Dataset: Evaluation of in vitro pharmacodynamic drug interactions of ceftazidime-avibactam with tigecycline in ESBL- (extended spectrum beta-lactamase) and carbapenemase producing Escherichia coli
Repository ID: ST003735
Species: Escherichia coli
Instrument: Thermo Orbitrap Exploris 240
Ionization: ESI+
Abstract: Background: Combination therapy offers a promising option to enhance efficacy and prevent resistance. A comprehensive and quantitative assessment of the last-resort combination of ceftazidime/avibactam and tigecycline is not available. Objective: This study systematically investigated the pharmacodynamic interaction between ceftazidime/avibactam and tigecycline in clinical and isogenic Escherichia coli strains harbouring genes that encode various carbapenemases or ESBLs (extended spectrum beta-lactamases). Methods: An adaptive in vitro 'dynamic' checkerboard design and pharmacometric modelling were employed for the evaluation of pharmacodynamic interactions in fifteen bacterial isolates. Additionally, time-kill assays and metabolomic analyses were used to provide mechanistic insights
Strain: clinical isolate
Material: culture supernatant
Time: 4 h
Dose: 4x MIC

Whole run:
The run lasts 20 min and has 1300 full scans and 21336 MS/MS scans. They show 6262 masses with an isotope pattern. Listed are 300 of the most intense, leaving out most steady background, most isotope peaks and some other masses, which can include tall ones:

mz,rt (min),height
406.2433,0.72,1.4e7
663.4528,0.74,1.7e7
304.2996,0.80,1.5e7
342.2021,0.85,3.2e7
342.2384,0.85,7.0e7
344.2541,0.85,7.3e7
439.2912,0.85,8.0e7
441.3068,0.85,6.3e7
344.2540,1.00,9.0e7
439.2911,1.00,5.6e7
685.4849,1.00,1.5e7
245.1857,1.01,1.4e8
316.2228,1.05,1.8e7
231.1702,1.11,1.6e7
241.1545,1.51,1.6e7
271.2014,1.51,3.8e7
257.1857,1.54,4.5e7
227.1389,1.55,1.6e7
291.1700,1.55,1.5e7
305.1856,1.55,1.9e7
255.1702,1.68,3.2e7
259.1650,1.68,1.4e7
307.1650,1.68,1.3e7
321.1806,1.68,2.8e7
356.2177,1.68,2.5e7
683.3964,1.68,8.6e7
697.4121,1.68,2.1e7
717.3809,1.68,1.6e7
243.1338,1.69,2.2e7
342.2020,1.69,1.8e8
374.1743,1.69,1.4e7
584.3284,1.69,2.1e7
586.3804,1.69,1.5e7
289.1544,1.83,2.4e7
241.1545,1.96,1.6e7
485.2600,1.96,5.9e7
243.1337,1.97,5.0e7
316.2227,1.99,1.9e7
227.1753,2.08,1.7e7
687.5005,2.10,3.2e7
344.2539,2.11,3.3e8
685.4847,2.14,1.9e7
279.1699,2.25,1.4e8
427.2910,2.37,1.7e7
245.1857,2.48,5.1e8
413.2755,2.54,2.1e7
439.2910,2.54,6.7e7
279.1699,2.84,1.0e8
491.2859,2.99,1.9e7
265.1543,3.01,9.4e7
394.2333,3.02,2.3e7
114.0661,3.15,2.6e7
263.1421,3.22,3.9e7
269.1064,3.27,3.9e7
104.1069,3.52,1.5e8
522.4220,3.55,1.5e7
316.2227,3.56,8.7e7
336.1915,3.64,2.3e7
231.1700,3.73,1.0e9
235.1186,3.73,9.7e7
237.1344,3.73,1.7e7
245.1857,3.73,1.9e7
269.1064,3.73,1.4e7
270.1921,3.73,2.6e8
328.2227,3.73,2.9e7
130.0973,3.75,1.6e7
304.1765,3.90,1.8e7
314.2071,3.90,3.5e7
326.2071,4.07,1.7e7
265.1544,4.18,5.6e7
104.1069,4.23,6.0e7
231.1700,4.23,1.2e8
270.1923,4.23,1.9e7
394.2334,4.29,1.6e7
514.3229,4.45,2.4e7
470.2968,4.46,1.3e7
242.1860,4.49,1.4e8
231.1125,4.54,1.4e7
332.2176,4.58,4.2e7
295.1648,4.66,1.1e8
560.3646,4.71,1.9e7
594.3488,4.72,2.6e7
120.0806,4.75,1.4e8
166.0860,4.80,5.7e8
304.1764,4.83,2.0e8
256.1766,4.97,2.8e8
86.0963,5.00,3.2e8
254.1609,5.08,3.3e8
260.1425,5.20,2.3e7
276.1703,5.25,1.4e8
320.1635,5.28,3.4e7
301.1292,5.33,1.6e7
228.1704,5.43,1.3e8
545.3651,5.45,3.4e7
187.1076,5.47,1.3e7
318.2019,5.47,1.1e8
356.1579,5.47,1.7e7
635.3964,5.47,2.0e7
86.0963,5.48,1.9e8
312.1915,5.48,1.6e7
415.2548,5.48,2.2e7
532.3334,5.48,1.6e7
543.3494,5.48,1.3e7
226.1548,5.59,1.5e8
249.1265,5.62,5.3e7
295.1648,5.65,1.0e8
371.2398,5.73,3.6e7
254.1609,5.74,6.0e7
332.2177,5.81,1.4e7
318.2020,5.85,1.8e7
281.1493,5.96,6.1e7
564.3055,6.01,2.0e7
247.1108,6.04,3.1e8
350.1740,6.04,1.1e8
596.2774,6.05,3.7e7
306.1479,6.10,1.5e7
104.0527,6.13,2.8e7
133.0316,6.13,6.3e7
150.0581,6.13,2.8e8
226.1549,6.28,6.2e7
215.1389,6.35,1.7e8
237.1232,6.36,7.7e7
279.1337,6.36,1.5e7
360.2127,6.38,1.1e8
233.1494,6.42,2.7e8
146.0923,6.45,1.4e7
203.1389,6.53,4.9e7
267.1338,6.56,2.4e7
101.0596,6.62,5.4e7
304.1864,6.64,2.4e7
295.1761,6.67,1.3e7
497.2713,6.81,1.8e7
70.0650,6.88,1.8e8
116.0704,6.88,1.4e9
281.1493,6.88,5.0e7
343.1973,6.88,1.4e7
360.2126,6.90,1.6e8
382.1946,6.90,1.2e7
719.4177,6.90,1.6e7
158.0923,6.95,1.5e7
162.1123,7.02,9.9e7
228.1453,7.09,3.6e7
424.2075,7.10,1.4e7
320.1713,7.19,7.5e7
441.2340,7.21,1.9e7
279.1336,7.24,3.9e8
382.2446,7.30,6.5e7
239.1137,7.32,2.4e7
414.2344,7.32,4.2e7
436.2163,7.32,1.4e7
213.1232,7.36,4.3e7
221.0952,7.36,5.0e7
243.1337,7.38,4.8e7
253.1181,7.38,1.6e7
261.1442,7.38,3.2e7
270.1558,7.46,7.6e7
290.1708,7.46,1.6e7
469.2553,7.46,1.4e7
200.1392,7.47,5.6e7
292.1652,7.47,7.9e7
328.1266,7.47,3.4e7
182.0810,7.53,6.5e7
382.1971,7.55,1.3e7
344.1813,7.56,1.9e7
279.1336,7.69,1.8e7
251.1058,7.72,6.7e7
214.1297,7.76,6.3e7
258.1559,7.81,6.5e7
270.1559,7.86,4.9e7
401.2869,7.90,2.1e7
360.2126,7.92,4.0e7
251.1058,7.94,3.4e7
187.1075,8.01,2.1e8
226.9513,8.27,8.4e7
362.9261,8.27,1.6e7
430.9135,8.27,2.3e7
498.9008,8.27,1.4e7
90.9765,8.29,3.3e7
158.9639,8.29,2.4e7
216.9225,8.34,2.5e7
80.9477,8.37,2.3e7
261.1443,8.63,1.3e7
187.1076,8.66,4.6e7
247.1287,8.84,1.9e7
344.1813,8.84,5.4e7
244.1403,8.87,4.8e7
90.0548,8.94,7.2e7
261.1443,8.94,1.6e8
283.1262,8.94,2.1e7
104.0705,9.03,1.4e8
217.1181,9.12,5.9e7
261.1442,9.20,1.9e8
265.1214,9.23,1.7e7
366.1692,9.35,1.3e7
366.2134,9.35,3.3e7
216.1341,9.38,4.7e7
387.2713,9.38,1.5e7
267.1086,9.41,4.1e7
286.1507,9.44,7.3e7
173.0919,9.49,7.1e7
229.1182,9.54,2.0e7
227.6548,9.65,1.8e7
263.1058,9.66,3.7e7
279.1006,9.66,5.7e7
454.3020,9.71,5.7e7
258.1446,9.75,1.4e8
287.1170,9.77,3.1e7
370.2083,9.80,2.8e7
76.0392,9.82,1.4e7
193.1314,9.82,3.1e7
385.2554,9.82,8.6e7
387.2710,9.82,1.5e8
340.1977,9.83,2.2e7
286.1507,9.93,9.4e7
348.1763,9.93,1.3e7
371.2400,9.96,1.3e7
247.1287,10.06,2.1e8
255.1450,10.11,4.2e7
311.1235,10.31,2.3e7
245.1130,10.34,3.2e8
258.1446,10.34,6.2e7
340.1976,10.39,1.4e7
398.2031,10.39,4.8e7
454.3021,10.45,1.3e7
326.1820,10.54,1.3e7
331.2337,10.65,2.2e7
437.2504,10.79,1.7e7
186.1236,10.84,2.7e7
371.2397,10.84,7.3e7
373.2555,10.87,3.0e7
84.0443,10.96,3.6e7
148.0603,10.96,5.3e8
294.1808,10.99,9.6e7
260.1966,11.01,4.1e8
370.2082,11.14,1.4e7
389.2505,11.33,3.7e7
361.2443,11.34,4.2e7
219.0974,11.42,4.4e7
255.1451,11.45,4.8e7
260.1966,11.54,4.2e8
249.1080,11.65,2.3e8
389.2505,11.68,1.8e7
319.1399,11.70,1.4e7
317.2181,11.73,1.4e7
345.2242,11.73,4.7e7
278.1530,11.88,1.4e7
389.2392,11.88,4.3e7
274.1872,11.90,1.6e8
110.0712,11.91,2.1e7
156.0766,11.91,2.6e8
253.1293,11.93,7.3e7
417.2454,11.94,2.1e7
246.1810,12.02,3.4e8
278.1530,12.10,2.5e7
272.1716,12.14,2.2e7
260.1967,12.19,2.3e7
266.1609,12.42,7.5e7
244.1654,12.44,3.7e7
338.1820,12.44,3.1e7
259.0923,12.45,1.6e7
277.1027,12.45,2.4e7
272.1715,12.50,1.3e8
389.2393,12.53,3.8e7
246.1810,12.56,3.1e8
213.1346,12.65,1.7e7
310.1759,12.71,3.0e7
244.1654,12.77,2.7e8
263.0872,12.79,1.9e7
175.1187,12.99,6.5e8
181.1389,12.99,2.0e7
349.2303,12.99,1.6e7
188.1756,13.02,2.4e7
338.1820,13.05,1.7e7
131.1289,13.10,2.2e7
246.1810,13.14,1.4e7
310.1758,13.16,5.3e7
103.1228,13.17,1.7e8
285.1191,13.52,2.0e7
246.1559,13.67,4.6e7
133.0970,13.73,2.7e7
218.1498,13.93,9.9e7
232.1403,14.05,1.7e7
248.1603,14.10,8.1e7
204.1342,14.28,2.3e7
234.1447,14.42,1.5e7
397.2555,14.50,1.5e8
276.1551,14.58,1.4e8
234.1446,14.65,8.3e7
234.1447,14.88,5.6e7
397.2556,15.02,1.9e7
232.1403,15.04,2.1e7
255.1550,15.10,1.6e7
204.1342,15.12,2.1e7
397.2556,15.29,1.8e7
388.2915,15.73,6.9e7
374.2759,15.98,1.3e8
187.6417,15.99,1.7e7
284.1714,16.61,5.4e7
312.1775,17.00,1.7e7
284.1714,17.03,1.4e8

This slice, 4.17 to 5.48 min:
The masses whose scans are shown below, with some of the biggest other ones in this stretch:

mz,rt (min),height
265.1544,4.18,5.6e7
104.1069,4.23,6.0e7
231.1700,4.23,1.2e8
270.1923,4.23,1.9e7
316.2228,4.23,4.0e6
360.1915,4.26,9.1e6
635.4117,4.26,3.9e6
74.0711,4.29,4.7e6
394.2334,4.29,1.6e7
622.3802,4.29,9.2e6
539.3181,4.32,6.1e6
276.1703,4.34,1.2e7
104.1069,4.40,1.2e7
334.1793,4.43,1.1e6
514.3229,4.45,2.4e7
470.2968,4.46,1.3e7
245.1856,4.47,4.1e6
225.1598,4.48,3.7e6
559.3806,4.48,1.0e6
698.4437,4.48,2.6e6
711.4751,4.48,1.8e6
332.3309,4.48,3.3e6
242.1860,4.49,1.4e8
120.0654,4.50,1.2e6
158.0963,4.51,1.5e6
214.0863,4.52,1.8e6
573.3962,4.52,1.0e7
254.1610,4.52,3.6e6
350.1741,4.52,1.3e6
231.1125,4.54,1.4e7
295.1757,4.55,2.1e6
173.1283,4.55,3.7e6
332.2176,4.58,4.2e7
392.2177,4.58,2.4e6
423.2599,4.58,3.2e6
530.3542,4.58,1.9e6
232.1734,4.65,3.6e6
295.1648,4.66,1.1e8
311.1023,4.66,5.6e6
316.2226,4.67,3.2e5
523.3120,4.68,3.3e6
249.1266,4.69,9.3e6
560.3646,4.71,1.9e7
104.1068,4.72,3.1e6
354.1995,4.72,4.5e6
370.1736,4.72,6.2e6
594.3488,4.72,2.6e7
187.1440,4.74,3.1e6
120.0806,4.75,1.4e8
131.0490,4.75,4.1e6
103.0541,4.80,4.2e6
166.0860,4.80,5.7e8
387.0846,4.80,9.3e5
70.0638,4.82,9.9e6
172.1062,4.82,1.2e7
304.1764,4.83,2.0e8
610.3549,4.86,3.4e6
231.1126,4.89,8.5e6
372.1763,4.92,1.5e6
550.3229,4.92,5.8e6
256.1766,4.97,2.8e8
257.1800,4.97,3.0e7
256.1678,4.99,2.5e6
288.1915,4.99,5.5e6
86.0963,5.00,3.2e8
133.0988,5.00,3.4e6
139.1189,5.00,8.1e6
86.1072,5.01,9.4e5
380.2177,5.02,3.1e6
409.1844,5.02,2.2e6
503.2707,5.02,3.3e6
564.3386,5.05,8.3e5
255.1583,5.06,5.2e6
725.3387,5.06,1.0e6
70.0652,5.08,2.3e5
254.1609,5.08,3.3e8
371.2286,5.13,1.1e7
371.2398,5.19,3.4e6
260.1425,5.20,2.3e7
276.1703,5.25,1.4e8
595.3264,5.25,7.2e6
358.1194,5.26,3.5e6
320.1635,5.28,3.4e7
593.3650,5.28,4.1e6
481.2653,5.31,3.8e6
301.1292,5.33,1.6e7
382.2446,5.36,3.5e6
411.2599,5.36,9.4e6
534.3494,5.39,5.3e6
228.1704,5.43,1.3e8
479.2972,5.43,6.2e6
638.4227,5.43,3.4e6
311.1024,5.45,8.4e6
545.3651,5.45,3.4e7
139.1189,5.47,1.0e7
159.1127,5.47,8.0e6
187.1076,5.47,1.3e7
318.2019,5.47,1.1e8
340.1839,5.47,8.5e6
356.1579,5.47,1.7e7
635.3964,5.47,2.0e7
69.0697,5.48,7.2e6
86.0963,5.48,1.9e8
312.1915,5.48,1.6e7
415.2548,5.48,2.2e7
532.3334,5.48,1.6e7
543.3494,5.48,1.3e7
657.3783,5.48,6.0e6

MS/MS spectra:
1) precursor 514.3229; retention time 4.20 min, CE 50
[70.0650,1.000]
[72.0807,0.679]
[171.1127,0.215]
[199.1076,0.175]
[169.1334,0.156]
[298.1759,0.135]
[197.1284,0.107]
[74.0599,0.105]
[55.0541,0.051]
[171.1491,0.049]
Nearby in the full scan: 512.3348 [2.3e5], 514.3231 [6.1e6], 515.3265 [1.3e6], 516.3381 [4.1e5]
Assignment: C24H44N5O7+; most likely C24H43N5O7 as [M+H]+. No structure assigned. Likely class: Polypeptides.
Peaks: 55.0541: C4H7+; 70.0650: C4H8N+; 72.0807: C4H10N+; 74.0599: C3H8NO+; 169.1334: C9H17N2O+; 171.1127: C8H15N2O2+; 171.1491: C9H19N2O+; 197.1284: C10H17N2O2+; 199.1076: C9H15N2O3+; 298.1759: C14H24N3O4+
Structure candidates for C24H43N5O7 [M+H]+, most likely first: CC(C)C(NC(=O)C(NC(=O)C(NC(=O)C1CCCN1C(=O)C(N)C(C)O)C(C)C)C(C)C)C(=O)O (in silico) 0.22; other 0.78

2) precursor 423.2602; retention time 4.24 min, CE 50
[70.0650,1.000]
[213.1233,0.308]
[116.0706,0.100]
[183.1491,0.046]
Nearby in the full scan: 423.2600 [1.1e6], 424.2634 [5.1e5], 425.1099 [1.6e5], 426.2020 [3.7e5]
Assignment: C21H35N4O5+; most likely C21H34N4O5 as [M+H]+. No structure assigned. Likely class: Polypeptides.
Peaks: 70.0650: C4H8N+; 116.0706: C5H10NO2+; 183.1491: C10H19N2O+; 213.1233: C10H17N2O3+
Structure candidates for C21H34N4O5 [M+H]+, most likely first: CC(C)CC(NC(=O)C1CCCN1)C(=O)N1CCCC1C(=O)N1CCCC1C(=O)O (in silico) 0.07; CCC(C)C(NC(=O)C1CCCN1)C(=O)N1CCCC1C(=O)N1CCCC1C(=O)O (in silico) 0.06; other 0.87

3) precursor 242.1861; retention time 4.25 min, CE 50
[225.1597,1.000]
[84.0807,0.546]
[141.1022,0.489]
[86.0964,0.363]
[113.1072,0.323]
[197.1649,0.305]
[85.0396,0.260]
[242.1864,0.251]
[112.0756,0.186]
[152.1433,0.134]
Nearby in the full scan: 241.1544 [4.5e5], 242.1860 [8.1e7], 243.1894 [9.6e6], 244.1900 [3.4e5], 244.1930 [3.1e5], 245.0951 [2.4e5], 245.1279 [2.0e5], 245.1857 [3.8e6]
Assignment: Composition C12H24N3O2+; not identified further.
Peaks: 84.0807: C5H10N+ (C7H14N2O2 lost); 85.0396: C3H5N2O+ (C9H19NO lost); 86.0964: C5H12N+ (C7H12N2O2 lost); 112.0756: C6H10NO+ (C6H14N2O lost); 113.1072: C6H13N2+ (C6H11NO2 lost); 141.1022: C7H13N2O+ (C5H11NO lost); 152.1433: C10H18N+ (C2H6N2O2 lost); 197.1649: C11H21N2O+ (CH3NO lost); 225.1597: C12H21N2O2+ (NH3 lost); 242.1864: precursor

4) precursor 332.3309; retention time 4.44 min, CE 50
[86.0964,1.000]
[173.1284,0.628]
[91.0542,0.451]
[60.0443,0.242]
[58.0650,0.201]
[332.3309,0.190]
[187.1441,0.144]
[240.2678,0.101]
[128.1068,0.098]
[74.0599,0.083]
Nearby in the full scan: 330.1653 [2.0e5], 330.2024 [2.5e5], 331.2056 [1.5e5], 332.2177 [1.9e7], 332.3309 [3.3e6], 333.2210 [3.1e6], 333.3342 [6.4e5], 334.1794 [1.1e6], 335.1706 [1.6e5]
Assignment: [M]+ of C23H42N; probably Benzyl-dimethyl-tetradecylammonium, CCCCCCCCCCCCCC[N+](C)(C)Cc1ccccc1 or a near isomer. Likely class: Benzene and substituted derivatives. The spectrum may be mixed.
Peaks: 58.0650: C3H8N+; 86.0964: C5H12N+; 91.0542: C7H7+; 240.2678: C16H34N+ (C7H8 lost); 332.3309: precursor

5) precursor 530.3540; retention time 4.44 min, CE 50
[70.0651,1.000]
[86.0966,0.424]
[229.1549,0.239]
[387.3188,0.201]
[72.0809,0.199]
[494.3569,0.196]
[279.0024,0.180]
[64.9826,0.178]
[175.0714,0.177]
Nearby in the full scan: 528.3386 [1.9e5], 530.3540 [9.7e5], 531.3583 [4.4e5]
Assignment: By mass alone: 86.0966 C5H12N+, 72.0809 C4H10N+, 70.0651 C4H8N+.

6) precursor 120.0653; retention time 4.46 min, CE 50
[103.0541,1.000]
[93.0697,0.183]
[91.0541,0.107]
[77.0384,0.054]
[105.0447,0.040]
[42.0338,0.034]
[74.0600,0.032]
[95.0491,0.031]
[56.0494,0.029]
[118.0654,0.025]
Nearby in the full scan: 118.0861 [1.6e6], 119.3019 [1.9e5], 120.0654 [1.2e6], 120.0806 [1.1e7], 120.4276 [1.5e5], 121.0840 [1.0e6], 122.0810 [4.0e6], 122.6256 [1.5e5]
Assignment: Composition C4H10NO3+; not identified further. The spectrum may be mixed.

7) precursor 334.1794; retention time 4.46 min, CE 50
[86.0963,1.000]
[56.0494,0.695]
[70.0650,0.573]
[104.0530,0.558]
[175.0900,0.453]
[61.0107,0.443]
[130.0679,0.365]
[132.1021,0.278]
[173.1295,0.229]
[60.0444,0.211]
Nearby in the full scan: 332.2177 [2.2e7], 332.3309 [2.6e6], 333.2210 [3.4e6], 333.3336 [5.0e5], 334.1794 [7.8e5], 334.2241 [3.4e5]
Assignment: C14H28N3O4S+; most likely C14H27N3O4S as [M+H]+. No structure assigned. Likely class: Carboxylic acids and derivatives.
Peaks: 56.0494: C3H6N+; 60.0444: C2H6NO+; 61.0107: C2H5S+; 70.0650: C4H8N+; 86.0963: C5H12N+; 104.0530: C4H10NS+; 130.0679: C6H12NS+; 132.1021: C6H14NO2+; 175.0900: C7H15N2OS+ (C7H13NO3 lost)

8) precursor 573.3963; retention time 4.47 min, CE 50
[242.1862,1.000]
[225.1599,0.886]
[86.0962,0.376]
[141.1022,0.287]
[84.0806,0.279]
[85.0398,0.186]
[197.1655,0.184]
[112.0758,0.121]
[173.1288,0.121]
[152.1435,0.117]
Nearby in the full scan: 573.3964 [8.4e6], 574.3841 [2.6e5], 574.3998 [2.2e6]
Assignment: Tentative formulas, best first: C27H53N6O7+ 0.62. The first would be C27H52N6O7 as [M+H]+. Under C27H53N6O7+: fragments: 242.1862 C12H24N3O2+, 225.1599 C12H21N2O2+, 197.1655 C11H21N2O+, 173.1288 C8H17N2O2+, 152.1435 C10H18N+, 141.1022 C7H13N2O+, 112.0758 C6H10NO+, 86.0962 C5H12N+, 85.0398 C3H5N2O+, 84.0806 C5H10N+.

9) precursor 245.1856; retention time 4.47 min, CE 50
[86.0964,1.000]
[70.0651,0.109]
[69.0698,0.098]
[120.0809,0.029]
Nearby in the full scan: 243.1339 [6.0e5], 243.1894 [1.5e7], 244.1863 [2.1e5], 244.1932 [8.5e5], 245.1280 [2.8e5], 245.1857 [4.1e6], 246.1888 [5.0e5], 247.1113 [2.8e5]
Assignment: Tentatively H-Leu-Ile-OH, CCC(C)C(NC(=O)C(N)CC(C)C)C(=O)O or a related isomer (C12H24N2O3, [M+H]+). Likely class: Carboxylic acids and derivatives.
Peaks: 69.0698: C5H9+ (C7H16N2O3 lost); 70.0651: C4H8N+ (C8H17NO3 lost); 86.0964: C5H12N+ (C7H13NO3 lost)

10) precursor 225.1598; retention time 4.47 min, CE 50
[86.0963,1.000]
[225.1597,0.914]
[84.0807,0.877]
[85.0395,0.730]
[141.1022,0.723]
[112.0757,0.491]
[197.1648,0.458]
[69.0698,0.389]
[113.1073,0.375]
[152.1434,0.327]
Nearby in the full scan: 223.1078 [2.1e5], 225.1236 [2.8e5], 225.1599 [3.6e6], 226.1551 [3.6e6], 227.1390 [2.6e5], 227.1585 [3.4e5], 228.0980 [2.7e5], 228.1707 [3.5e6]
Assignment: This mass peaks at the same time as that of scan 3, which has this ion among its fragments, so it may be a piece broken off in the ion source. From this scan alone: Tentative composition C12H21N2O2+.
Peaks: 69.0698: C5H9+ (C7H12N2O2 lost); 84.0807: C5H10N+ (C7H11NO2 lost); 85.0395: C3H5N2O+ (C9H16O lost); 86.0963: C5H12N+ (C7H9NO2 lost); 112.0757: C6H10NO+ (C6H11NO lost); 113.1073: C6H13N2+ (C6H8O2 lost); 141.1022: C7H13N2O+ (C5H8O lost); 152.1434: C10H18N+ (C2H3NO2 lost); 197.1648: C11H21N2O+ (CO lost); 225.1597: precursor

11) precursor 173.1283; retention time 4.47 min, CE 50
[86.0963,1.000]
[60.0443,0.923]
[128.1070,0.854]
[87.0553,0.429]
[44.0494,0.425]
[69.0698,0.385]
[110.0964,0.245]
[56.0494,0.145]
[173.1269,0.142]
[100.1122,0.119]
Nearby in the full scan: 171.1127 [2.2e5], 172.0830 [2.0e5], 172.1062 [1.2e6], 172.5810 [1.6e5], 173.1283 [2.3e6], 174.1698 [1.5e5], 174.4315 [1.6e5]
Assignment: C8H17N2O2+; most likely C8H16N2O2 as [M+H]+. No structure assigned.
Peaks: 44.0494: C2H6N+ (C6H11NO2 lost); 56.0494: C3H6N+ (C5H11NO2 lost); 60.0443: C2H6NO+ (C6H11NO lost); 69.0698: C5H9+ (C3H8N2O2 lost); 86.0963: C5H12N+ (C3H5NO2 lost); 87.0553: C3H7N2O+ (C5H10O lost); 100.1122: C6H14N+ (C2H3NO2 lost); 110.0964: C7H12N+ (CH5NO2 lost); 128.1070: C7H14NO+ (CH3NO lost); 173.1269: precursor

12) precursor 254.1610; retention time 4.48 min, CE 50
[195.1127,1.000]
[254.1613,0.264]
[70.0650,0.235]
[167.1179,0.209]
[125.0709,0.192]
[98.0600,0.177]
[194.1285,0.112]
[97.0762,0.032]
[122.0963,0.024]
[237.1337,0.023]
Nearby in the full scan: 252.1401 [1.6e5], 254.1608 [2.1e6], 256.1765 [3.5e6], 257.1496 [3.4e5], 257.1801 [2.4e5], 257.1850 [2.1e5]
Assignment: Tentatively Verpacamide A, NC(N)=NCCCC1NC(=O)C2CCCN2C1=O or a related isomer (C11H19N5O2, [M+H]+). Likely class: Carboxylic acids and derivatives.
Peaks: 70.0650: C4H8N+ (C7H12N4O2 lost); 98.0600: C5H8NO+ (C6H12N4O lost); 125.0709: C6H9N2O+ (C5H11N3O lost); 167.1179: C9H15N2O+ (C2H5N3O lost); 194.1285: C10H16N3O+ (CH4N2O lost); 195.1127: C10H15N2O2+ (CH5N3 lost); 254.1613: precursor

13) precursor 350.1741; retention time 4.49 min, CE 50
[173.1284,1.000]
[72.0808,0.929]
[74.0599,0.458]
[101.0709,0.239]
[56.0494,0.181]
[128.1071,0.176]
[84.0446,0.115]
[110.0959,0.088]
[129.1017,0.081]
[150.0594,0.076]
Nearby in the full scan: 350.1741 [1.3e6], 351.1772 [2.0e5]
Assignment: Tentatively Thr-Val-Met, CSCCC(NC(=O)C(NC(=O)C(N)C(C)O)C(C)C)C(=O)O or a related isomer (C14H27N3O5S, [M+H]+). Likely class: Carboxylic acids and derivatives.
Peaks: 56.0494: C3H6N+; 72.0808: C4H10N+; 74.0599: C3H8NO+; 84.0446: C4H6NO+; 101.0709: C4H9N2O+; 110.0959: C7H12N+; 128.1071: C7H14NO+; 129.1017: C6H13N2O+; 173.1284: C8H17N2O2+ (C6H11NO3S lost)

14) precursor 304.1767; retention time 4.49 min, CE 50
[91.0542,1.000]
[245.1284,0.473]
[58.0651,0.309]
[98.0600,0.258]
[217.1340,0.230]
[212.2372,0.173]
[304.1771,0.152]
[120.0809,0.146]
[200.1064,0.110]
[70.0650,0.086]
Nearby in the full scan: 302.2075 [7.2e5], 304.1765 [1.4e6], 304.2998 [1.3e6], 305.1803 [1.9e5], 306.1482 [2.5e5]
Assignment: [M+H]+ of C15H21N5O2; probably N=C(N)NCCCC1NC(=O)C(Cc2ccccc2)NC1=O or a near isomer.
Peaks: 58.0651: C3H8N+; 70.0650: C4H8N+; 91.0542: C7H7+; 98.0600: C5H8NO+; 120.0809: C8H10N+ (C7H12N4O2 lost); 200.1064: C13H14NO+ (C2H8N4O lost); 217.1340: C13H17N2O+ (C2H5N3O lost); 245.1284: C14H17N2O2+ (CH5N3 lost); 304.1771: precursor

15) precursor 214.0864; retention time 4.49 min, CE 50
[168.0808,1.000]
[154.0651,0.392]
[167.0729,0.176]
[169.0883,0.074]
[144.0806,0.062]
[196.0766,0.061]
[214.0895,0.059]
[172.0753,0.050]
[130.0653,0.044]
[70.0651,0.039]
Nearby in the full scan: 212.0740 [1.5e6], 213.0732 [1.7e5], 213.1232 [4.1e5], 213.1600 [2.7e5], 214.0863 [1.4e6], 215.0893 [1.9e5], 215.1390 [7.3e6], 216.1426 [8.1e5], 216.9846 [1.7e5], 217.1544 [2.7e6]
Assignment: C13H12NO2+; most likely C13H11NO2 as [M+H]+. No structure assigned.
Peaks: 130.0653: C9H8N+ (C4H4O2 lost); 144.0806: C10H10N+ (C3H2O2 lost); 154.0651: C11H8N+ (C2H4O2 lost); 167.0729: C12H9N+•; 168.0808: C12H10N+ (CH2O2 lost); 172.0753: C11H10NO+ (C2H2O lost)
Structure candidates for C13H11NO2 [M+H]+, most likely first: 5-(1H-indol-3-yl)penta-2,4-dienoic acid, O=C(O)C=CC=Cc1c[nH]c2ccccc12 0.07; 2-(3H-pyrrolo[1,2-a]indol-3-yl)acetic acid, O=C(O)CC1C=Cn2c1cc1ccccc12 0.05; other 0.88

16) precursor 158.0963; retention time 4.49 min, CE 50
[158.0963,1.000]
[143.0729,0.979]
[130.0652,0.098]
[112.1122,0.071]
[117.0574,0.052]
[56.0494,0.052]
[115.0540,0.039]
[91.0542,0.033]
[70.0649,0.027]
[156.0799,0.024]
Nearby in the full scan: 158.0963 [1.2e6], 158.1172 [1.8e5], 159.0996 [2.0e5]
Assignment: Composition C11H12N+; not identified further. May be an in-source fragment.
Peaks: 56.0494: C3H6N+ (C8H6 lost); 130.0652: C9H8N+ (C2H4 lost); 143.0729: C10H9N+•; 158.0963: precursor

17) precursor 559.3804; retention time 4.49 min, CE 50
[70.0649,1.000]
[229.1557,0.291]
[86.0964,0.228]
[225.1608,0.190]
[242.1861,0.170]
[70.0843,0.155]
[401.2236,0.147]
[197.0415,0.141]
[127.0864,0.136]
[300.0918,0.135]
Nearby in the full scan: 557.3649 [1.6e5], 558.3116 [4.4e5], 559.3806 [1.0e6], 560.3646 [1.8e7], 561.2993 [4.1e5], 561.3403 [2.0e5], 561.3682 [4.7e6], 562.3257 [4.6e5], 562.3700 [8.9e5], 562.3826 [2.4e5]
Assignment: C26H51N6O7+; most likely C26H47N5O7 as [M+NH4]+. No structure assigned.
Peaks: 70.0649: C4H8N+; 86.0964: C5H12N+; 127.0864: C6H11N2O+; 242.1861: C12H24N3O2+

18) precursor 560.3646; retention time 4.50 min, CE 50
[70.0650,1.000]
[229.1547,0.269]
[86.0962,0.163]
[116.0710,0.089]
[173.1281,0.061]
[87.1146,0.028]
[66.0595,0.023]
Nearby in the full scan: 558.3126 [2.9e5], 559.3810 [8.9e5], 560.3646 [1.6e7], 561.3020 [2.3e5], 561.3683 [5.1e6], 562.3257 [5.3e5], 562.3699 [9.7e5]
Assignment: By mass alone: 173.1281 C8H17N2O2+, 86.0962 C5H12N+, 70.0650 C4H8N+.

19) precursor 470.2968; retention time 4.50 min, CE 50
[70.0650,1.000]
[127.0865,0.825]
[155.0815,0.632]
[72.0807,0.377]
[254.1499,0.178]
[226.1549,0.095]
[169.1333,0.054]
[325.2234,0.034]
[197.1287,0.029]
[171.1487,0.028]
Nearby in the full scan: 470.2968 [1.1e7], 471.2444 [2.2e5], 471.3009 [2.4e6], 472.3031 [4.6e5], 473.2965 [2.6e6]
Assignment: C22H40N5O6+; most likely C22H39N5O6 as [M+H]+. No structure assigned. Likely class: Polypeptides.
Peaks: 70.0650: C4H8N+; 72.0807: C4H10N+; 127.0865: C6H11N2O+; 155.0815: C7H11N2O2+; 169.1333: C9H17N2O+; 226.1549: C11H20N3O2+; 254.1499: C12H20N3O3+
Structure candidates for C22H39N5O6 [M+H]+, most likely first: CC(C)C(NC(=O)C(NC(=O)C(NC(=O)C1CCCN1C(=O)CN)C(C)C)C(C)C)C(=O)O (in silico) 0.21; other 0.79

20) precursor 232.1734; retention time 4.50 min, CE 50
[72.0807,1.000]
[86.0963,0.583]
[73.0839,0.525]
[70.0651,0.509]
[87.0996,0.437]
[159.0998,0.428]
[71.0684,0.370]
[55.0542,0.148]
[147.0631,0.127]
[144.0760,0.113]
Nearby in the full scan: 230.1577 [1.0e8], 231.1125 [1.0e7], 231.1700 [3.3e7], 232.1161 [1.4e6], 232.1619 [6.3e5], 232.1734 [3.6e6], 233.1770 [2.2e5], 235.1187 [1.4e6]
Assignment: Tentatively ValylIsoleucine, CCC(C)C(NC(=O)C(N)C(C)C)C(=O)O or a related isomer (C11H22N2O3, [M+H]+). Likely class: Carboxylic acids and derivatives. What was isolated is the M+1 isotope of that ion.

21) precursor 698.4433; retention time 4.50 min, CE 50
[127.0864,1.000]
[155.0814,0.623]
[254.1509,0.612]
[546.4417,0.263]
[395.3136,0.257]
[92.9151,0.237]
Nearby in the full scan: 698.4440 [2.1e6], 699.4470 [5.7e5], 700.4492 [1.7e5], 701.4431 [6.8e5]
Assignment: By mass alone: 155.0814 C7H11N2O2+, 127.0864 C6H11N2O+.

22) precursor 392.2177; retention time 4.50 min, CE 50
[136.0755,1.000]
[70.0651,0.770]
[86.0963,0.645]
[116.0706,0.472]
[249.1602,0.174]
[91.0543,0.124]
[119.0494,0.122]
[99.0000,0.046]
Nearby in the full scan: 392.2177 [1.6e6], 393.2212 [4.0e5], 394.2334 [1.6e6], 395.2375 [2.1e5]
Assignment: Tentatively Tyr-Ile-Pro, CCC(C)C(NC(=O)C(N)Cc1ccc(O)cc1)C(=O)N1CCCC1C(=O)O or a related isomer (C20H29N3O5, [M+H]+). Likely class: Carboxylic acids and derivatives.
Peaks: 70.0651: C4H8N+; 86.0963: C5H12N+; 91.0543: C7H7+; 116.0706: C5H10NO2+; 119.0494: C8H7O+; 136.0755: C8H10NO+; 249.1602: C14H21N2O2+ (C6H9NO3 lost)
Structure candidates for C20H29N3O5 [M+H]+, most likely first: Tyr-Ile-Pro, CCC(C)C(NC(=O)C(N)Cc1ccc(O)cc1)C(=O)N1CCCC1C(=O)O 0.25; Tyr-Leu-Pro, CC(C)CC(NC(=O)C(N)Cc1ccc(O)cc1)C(=O)N1CCCC1C(=O)O 0.05; Leu-Tyr-Pro, CC(C)CC(N)C(=O)NC(Cc1ccc(O)cc1)C(=O)N1CCCC1C(=O)O 0.03; Ile-Tyr-Pro, CCC(C)C(N)C(=O)NC(Cc1ccc(O)cc1)C(=O)N1CCCC1C(=O)O 0.03; other 0.64

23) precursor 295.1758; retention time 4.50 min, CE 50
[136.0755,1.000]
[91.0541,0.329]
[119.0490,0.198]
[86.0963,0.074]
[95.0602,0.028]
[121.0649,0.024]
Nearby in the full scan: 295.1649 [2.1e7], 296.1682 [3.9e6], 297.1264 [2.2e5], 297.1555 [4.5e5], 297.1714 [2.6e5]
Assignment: Tentative composition C14H23N4O3+. The spectrum may be mixed.
Peaks: 86.0963: C5H12N+; 91.0541: C7H7+; 119.0490: C8H7O+ (C6H16N4O2 lost); 136.0755: C8H10NO+ (C6H13N3O2 lost)

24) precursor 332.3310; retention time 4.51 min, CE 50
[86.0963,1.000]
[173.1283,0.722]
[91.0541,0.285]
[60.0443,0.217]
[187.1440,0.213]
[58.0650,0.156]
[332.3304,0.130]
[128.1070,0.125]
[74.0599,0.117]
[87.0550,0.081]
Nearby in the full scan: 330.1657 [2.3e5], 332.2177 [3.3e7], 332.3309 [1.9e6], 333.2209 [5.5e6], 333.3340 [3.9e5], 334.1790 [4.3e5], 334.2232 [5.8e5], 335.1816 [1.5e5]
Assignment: [M]+ of C23H42N; probably Benzyl-dimethyl-tetradecylammonium, CCCCCCCCCCCCCC[N+](C)(C)Cc1ccccc1 or a near isomer. Likely class: Benzene and substituted derivatives. The spectrum may be mixed.
Peaks: 58.0650: C3H8N+; 86.0963: C5H12N+; 91.0541: C7H7+; 332.3304: precursor

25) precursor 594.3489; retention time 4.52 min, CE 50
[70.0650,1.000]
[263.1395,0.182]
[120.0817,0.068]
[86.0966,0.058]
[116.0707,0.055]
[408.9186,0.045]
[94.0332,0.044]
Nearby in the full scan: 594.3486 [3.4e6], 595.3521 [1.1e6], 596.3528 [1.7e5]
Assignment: Tentative composition C29H48N5O8+.
Peaks: 70.0650: C4H8N+; 86.0966: C5H12N+; 116.0707: C5H10NO2+; 120.0817: C8H10N+; 263.1395: C14H19N2O3+

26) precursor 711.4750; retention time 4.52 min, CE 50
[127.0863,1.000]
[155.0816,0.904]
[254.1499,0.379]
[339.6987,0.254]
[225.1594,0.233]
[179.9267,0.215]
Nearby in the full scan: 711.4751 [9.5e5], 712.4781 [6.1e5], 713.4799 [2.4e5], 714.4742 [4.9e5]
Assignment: By mass alone: 155.0816 C7H11N2O2+, 127.0863 C6H11N2O+.

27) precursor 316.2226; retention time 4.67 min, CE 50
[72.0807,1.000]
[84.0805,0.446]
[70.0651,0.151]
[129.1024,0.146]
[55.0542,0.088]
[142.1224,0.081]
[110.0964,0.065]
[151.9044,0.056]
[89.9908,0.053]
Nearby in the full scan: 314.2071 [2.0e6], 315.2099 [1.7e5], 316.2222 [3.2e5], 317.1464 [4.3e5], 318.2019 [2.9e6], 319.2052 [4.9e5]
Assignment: Tentative composition C15H30N3O4+. The call may need more than this one scan.
Peaks: 55.0542: C4H7+; 70.0651: C4H8N+; 72.0807: C4H10N+; 84.0805: C5H10N+; 110.0964: C7H12N+; 129.1024: C6H13N2O+ (C9H17NO3 lost); 142.1224: C8H16NO+ (C7H14N2O3 lost)

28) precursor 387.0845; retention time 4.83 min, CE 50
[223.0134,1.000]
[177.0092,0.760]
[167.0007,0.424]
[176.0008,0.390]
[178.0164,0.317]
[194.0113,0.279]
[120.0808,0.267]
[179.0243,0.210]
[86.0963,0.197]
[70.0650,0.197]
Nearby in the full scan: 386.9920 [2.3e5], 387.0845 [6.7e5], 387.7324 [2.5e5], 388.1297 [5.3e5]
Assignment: Tentative formulas, best first: C15H19N2O8S+ 0.17. By mass alone: 120.0808 C8H10N+, 86.0963 C5H12N+, 70.0650 C4H8N+.

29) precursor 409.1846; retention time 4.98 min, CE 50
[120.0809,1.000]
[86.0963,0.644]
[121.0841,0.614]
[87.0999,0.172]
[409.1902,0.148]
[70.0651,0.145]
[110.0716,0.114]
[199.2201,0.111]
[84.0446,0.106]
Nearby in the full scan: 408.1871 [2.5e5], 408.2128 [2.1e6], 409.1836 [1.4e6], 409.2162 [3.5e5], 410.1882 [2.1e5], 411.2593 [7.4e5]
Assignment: C17H30KN4O5+; most likely C17H30N4O5 as [M+K]+. No structure assigned. Likely class: Polypeptides. This ion alone may not settle the call.
Peaks: 70.0651: C4H8N+; 84.0446: C4H6NO+; 86.0963: C5H12N+; 110.0716: C5H8N3+; 120.0809: C8H10N+

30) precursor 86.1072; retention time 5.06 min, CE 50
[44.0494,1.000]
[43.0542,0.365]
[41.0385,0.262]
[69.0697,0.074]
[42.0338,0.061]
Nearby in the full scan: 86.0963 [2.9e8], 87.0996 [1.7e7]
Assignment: By mass alone: 43.0542 C3H7+. The spectrum may be mixed.

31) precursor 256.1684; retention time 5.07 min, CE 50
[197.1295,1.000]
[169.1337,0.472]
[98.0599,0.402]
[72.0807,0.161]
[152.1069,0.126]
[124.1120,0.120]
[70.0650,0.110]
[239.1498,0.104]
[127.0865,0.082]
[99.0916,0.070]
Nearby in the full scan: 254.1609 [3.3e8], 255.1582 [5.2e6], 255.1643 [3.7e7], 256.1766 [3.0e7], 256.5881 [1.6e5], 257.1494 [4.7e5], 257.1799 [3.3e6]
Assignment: By mass alone: 152.1069 C9H14NO+, 124.1120 C8H14N+, 98.0599 C5H8NO+, 72.0807 C4H10N+, 70.0650 C4H8N+. The spectrum may be mixed.

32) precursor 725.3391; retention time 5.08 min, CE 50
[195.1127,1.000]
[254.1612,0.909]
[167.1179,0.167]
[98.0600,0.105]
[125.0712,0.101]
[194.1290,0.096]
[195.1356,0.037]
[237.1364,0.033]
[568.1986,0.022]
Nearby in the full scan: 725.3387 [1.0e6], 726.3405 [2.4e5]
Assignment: Tentative formulas, best first: C29H55N6O11P2+ 0.38; C25H53N6O18+ 0.08. By mass alone: 167.1179 C9H15N2O+, 125.0712 C6H9N2O+, 98.0600 C5H8NO+.

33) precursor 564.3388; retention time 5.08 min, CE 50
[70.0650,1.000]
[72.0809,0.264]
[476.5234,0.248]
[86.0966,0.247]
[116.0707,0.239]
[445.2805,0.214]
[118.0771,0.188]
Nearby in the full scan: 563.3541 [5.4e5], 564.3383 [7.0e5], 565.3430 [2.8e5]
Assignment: Tentative formulas, best first: C27H50NO11+ 0.09. By mass alone: 116.0707 C5H10NO2+, 86.0966 C5H12N+, 72.0809 C4H10N+, 70.0650 C4H8N+.

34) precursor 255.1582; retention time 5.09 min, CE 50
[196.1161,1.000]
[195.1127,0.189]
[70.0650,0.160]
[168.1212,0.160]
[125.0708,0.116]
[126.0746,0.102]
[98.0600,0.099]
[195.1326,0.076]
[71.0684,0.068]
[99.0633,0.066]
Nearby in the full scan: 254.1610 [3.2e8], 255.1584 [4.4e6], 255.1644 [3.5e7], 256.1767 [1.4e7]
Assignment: By mass alone: 70.0650 C4H8N+. The spectrum may be mixed.

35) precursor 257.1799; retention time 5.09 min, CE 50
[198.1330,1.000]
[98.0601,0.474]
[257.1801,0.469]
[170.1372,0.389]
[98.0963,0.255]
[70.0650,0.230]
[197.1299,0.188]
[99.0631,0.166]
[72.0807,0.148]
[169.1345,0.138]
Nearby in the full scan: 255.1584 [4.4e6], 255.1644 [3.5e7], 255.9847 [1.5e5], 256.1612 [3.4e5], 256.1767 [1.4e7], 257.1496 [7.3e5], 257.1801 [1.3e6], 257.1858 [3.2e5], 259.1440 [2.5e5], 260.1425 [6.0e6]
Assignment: Tentative composition C11H22N5O2+. What was isolated is the M+1 isotope of that ion.

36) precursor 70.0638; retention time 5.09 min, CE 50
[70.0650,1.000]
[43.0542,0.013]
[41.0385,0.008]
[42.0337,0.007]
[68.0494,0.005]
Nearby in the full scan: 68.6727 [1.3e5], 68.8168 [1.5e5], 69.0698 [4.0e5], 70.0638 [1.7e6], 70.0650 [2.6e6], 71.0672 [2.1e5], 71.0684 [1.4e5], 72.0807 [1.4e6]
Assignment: Elutes with scan 29, whose fragments include this mass, so it may be a piece formed before the scan. From this scan alone: Tentative composition C4H8N+.
Peaks: 41.0385: C3H5+ (CH3N lost); 42.0337: C2H4N+ (C2H4 lost); 43.0542: C3H7+ (HCN lost); 70.0650: precursor

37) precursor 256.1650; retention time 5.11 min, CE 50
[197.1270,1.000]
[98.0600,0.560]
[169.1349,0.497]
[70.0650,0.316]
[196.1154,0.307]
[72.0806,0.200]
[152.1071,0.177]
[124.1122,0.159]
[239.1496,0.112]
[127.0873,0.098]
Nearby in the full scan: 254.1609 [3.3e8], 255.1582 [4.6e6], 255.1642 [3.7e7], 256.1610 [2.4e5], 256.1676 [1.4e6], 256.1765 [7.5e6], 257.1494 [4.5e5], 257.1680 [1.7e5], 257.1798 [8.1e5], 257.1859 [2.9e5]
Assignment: By mass alone: 152.1071 C9H14NO+, 124.1122 C8H14N+, 98.0600 C5H8NO+, 72.0806 C4H10N+, 70.0650 C4H8N+. The spectrum may be mixed.

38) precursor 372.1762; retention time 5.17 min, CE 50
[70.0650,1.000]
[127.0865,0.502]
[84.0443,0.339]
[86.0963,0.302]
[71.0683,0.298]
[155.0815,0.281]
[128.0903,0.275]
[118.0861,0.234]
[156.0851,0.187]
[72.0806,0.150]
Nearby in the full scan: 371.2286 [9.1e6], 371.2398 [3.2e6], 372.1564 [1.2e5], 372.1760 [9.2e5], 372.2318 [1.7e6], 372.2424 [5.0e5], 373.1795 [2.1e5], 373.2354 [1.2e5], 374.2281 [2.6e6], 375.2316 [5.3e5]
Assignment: Tentative composition C16H26N3O7+. The spectrum may be mixed.
Peaks: 70.0650: C4H8N+; 72.0806: C4H10N+; 84.0443: C4H6NO+; 86.0963: C5H12N+; 118.0861: C5H12NO2+; 127.0865: C6H11N2O+; 155.0815: C7H11N2O2+

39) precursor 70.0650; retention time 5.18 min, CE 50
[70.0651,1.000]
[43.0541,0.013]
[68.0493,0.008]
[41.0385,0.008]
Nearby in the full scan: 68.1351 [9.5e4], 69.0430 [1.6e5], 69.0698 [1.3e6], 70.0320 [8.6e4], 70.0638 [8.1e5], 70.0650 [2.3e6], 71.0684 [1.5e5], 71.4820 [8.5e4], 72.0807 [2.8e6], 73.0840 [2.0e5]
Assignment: Elutes with scan 29, which has this ion among its fragments, so it may be a piece formed before the scan. From this scan alone: Composition C4H8N+; not identified further.
Peaks: 41.0385: C3H5+ (CH3N lost); 43.0541: C3H7+ (HCN lost); 70.0651: precursor

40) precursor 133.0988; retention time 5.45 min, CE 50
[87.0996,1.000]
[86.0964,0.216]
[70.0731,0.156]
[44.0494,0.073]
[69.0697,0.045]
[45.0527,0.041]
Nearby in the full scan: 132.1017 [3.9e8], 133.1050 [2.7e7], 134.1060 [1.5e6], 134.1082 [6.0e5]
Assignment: By mass alone: 86.0964 C5H12N+, 44.0494 C2H6N+. The spectrum may be mixed.

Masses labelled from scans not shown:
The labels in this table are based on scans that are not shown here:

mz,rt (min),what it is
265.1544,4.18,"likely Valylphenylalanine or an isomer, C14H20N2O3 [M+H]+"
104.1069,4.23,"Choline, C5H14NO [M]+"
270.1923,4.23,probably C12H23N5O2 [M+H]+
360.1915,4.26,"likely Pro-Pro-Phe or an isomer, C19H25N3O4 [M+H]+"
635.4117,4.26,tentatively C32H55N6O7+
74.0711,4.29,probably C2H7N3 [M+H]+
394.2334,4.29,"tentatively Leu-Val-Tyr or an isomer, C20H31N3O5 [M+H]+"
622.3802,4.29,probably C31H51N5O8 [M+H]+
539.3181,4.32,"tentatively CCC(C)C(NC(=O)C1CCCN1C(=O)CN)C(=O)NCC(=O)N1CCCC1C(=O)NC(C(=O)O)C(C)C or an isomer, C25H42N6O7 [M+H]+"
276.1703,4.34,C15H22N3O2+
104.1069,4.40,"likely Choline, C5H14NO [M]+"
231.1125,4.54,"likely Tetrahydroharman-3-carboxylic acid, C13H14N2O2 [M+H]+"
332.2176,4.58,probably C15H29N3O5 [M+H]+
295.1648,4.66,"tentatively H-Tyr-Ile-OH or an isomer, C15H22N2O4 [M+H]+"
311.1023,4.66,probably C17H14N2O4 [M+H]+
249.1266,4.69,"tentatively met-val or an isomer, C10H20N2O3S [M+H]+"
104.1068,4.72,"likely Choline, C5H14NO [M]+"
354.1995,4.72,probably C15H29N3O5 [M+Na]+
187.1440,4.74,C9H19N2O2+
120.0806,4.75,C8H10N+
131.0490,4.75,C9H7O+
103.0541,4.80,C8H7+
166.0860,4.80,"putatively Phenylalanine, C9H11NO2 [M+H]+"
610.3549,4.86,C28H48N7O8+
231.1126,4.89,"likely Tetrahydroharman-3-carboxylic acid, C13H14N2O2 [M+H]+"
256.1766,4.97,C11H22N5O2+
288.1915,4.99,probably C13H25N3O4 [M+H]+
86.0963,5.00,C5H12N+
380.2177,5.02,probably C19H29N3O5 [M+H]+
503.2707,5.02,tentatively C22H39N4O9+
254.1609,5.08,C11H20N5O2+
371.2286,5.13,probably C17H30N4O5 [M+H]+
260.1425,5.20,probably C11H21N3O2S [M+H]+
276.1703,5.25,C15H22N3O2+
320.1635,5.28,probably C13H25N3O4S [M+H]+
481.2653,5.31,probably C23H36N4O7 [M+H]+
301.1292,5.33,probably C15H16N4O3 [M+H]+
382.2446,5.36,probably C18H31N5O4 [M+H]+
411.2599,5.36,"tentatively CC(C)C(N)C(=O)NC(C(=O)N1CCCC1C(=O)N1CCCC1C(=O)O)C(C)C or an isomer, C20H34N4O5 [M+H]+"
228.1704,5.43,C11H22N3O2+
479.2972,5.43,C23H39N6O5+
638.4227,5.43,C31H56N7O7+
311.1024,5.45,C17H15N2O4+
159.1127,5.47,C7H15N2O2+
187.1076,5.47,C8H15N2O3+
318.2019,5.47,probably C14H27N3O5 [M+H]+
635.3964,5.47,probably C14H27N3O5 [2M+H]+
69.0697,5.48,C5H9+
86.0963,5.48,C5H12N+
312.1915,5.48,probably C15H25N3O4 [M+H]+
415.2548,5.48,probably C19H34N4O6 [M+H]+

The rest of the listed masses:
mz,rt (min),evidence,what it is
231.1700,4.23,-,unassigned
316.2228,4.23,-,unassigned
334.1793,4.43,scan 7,probably C14H27N3O4S [M+H]+
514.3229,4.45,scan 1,probably C24H43N5O7 [M+H]+
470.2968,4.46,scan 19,probably C22H39N5O6 [M+H]+
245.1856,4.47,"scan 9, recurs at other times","tentatively H-Leu-Ile-OH or an isomer, C12H24N2O3 [M+H]+ (perhaps background, or a peak's tail)"
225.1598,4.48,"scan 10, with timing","C12H21N2O2+, probably an in-source fragment of the molecule that gives 242.1860 (C12H24N3O2+)"
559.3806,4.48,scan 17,probably C26H47N5O7 [M+NH4]+
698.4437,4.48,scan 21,unassigned
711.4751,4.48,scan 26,unassigned
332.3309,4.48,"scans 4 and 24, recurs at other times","likely Benzyl-dimethyl-tetradecylammonium or an isomer, C23H42N [M]+ (the spectrum may be mixed), usually a lab contaminant (perhaps background, or a peak's tail)"
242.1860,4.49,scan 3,C12H24N3O2+
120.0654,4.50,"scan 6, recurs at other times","probably C4H10NO3+ (the spectrum may be mixed) (perhaps background, or a peak's tail)"
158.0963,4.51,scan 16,C11H12N+
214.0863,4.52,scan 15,probably C13H11NO2 [M+H]+
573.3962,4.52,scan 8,unassigned
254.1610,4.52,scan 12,"tentatively Verpacamide A or an isomer, C11H19N5O2 [M+H]+"
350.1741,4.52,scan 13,"tentatively Thr-Val-Met or an isomer, C14H27N3O5S [M+H]+"
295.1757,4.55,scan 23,tentatively C14H23N4O3+ (the spectrum may be mixed)
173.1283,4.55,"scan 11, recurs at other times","probably C8H16N2O2 [M+H]+ (perhaps background, or a peak's tail)"
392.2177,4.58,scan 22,"tentatively Tyr-Ile-Pro or an isomer, C20H29N3O5 [M+H]+"
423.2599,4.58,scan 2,probably C21H34N4O5 [M+H]+
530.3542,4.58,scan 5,unassigned
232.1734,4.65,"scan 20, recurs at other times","perhaps an isotope peak of C11H23N2O3+ (perhaps background, or a peak's tail)"
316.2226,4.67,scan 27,tentatively C15H30N3O4+
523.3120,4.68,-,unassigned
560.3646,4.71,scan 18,unassigned
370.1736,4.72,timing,probably [M+K]+ of the molecule that gives 354.1995 (C15H29N3O5)
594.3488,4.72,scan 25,tentatively C29H48N5O8+
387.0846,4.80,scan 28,unassigned
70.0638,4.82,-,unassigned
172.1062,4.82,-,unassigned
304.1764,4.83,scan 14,"likely N=C(N)NCCCC1NC(=O)C(Cc2ccccc2)NC1=O or an isomer, C15H21N5O2 [M+H]+"
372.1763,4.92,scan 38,tentatively C16H26N3O7+ (the spectrum may be mixed)
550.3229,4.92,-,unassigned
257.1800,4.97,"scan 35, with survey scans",probably an isotope peak of 256.1766
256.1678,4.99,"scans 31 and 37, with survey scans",probably an isotope peak of 254.1609
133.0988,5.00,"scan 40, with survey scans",probably an isotope peak of 132.1017
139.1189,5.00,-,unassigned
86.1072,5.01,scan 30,unassigned
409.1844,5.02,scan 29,probably C17H30N4O5 [M+K]+
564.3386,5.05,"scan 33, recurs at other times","unassigned (perhaps background, or a peak's tail)"
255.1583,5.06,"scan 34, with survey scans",probably an isotope peak of 254.1609
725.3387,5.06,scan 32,unassigned
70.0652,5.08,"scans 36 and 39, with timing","C4H8N+, probably an in-source fragment of the molecule that gives 409.1844 (C17H30N4O5)"
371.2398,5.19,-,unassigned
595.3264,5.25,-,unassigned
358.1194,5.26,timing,probably [M+K]+ of the molecule that gives 320.1635 (C13H25N3O4S)
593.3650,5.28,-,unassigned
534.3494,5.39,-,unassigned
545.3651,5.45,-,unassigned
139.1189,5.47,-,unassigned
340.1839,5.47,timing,probably [M+Na]+ of the molecule that gives 318.2019 (C14H27N3O5)
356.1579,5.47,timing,probably [M+K]+ of the molecule that gives 318.2019 (C14H27N3O5)
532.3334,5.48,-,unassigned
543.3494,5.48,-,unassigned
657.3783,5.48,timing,probably [2M+Na]+ of the molecule that gives 318.2019 (C14H27N3O5)

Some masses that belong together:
- At 4.72 min, 2 masses probably come from one molecule, C15H29N3O5: 354.1995 [M+Na]+ and 370.1736 [M+K]+.
- At 5.02 min, 2 masses probably come from one molecule, C17H30N4O5: 409.1844 [M+K]+ and 70.0652 fragment.
- At 5.28 min, 2 masses probably come from one molecule, C13H25N3O4S: 320.1635 [M+H]+ and 358.1194 [M+K]+.
- At 5.47 min, 4 masses probably come from one molecule, C14H27N3O5: 318.2019 [M+H]+, 340.1839 [M+Na]+, 356.1579 [M+K]+ and 657.3783 [2M+Na]+.